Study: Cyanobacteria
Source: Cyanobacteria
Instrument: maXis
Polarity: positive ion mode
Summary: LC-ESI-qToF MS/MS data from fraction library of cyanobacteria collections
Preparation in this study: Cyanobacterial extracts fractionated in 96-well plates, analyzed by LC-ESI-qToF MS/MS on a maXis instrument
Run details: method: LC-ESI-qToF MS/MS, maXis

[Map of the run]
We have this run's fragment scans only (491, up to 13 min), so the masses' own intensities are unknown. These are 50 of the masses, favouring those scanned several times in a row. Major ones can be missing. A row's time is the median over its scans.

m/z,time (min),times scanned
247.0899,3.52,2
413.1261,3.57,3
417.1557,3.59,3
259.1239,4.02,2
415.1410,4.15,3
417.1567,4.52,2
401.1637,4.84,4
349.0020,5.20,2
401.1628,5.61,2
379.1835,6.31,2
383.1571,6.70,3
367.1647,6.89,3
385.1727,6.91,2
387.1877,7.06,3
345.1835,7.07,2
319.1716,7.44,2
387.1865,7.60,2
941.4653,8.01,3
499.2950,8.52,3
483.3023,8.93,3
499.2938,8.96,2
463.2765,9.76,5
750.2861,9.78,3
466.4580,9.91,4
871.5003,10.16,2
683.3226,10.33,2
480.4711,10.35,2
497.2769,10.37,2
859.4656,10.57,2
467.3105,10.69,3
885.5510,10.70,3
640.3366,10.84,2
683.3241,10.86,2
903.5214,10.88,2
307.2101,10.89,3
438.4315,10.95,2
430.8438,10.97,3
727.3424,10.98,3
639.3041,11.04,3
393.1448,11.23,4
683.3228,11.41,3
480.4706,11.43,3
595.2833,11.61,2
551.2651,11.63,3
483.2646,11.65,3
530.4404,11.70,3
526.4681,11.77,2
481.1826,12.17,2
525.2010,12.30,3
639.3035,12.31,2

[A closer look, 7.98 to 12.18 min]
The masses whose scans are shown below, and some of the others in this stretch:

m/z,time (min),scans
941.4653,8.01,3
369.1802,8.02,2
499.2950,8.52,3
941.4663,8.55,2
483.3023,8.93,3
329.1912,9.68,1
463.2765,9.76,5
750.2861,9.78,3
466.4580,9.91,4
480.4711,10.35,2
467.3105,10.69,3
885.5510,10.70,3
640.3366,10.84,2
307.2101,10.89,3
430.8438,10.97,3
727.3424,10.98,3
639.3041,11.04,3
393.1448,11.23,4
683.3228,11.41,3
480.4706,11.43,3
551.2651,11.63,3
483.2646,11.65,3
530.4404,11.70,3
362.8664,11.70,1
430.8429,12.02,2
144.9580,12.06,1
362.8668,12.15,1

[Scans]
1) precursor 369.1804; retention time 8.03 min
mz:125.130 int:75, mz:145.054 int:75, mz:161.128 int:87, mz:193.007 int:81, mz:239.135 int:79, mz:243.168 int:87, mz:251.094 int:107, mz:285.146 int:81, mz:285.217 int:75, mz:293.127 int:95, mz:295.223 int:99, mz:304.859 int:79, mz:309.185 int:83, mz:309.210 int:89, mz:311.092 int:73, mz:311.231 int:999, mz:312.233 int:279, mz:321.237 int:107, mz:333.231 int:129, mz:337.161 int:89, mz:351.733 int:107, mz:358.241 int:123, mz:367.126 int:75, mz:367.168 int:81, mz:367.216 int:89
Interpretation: Tentative composition C21H25N2O4+.

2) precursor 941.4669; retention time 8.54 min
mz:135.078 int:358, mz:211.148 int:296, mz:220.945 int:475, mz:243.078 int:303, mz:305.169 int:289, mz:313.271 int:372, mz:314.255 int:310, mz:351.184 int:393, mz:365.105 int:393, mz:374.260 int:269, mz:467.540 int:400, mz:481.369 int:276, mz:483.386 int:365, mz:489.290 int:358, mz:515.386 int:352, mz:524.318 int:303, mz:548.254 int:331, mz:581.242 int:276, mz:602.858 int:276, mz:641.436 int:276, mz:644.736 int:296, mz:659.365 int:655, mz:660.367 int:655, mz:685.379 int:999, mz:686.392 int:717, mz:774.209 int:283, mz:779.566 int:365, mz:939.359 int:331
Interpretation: Tentative composition C45H74N5O10S3+. The selected precursor is its M+1 isotope peak.

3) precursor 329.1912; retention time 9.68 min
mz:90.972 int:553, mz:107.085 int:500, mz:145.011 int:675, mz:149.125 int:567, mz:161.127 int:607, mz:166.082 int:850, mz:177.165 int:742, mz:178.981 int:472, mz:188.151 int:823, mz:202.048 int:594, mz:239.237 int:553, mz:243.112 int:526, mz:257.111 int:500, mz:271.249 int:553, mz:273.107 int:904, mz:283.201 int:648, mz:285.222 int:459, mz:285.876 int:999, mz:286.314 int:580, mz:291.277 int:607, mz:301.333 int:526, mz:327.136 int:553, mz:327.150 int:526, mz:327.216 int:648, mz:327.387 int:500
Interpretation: Tentative composition C19H30NaOS+. Another ion of the same compound would help confirm this.

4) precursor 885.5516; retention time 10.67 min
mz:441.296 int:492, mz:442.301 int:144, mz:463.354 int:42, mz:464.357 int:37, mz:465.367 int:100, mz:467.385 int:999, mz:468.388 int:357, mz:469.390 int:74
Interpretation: Tentative composition C55H73N4O6+. Another ion of the same compound would help confirm this.

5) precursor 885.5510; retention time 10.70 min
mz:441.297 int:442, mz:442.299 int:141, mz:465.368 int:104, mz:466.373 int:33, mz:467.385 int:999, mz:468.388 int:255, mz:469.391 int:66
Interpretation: Tentative composition C55H73N4O6+. Another ion of the same compound would help confirm this.

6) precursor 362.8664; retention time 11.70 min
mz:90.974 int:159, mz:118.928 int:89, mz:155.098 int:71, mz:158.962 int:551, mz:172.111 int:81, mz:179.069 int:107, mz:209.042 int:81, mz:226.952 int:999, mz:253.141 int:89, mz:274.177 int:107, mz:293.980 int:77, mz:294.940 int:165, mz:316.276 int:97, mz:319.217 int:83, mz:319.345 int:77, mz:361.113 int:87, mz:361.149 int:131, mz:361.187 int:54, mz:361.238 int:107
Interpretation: Likely inorganic or metal-containing ion.

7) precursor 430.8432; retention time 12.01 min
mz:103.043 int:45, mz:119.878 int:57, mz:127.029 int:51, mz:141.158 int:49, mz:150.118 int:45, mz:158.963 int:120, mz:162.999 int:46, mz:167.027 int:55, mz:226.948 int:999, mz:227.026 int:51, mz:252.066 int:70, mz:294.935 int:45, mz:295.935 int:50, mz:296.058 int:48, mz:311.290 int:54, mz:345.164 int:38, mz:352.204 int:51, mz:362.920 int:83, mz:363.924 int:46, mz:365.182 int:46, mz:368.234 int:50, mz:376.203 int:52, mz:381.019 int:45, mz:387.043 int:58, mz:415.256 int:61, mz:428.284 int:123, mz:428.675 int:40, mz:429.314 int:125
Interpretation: Likely inorganic or metal-containing ion. This scan alone may not settle the call.

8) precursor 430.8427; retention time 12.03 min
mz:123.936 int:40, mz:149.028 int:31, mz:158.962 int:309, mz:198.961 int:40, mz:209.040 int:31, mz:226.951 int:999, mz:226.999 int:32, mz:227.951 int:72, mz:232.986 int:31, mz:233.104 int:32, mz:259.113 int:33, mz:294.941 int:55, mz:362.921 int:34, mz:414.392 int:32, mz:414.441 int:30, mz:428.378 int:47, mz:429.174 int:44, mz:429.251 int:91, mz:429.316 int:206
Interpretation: Likely inorganic or metal-containing ion. This scan alone may not settle the call.

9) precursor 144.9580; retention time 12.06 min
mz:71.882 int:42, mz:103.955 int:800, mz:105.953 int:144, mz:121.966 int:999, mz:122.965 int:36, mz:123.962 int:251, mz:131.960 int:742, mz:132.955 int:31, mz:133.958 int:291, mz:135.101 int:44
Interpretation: Likely inorganic or metal-containing ion.

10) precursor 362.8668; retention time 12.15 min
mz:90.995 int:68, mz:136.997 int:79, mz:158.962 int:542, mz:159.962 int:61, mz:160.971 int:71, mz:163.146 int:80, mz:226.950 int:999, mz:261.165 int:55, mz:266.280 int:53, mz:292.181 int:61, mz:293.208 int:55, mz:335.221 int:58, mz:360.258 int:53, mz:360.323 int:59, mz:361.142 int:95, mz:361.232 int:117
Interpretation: Likely inorganic or metal-containing ion.

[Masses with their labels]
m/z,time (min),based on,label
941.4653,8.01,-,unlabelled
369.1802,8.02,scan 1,tentatively C21H25N2O4+
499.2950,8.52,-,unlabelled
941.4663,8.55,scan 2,perhaps an isotope peak of C45H74N5O10S3+
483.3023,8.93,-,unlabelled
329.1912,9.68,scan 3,tentatively C19H30NaOS+
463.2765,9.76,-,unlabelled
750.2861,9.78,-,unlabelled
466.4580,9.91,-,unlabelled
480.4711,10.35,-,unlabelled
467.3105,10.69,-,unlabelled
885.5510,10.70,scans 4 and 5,tentatively C55H73N4O6+
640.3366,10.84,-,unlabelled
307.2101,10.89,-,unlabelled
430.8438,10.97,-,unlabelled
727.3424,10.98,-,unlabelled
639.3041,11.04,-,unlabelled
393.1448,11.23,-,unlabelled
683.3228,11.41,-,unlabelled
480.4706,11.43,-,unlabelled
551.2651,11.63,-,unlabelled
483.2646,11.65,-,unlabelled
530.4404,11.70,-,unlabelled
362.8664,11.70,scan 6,probably an inorganic or metal-containing ion
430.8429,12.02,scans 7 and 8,probably an inorganic or metal-containing ion
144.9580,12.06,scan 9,probably an inorganic or metal-containing ion
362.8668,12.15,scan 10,probably an inorganic or metal-containing ion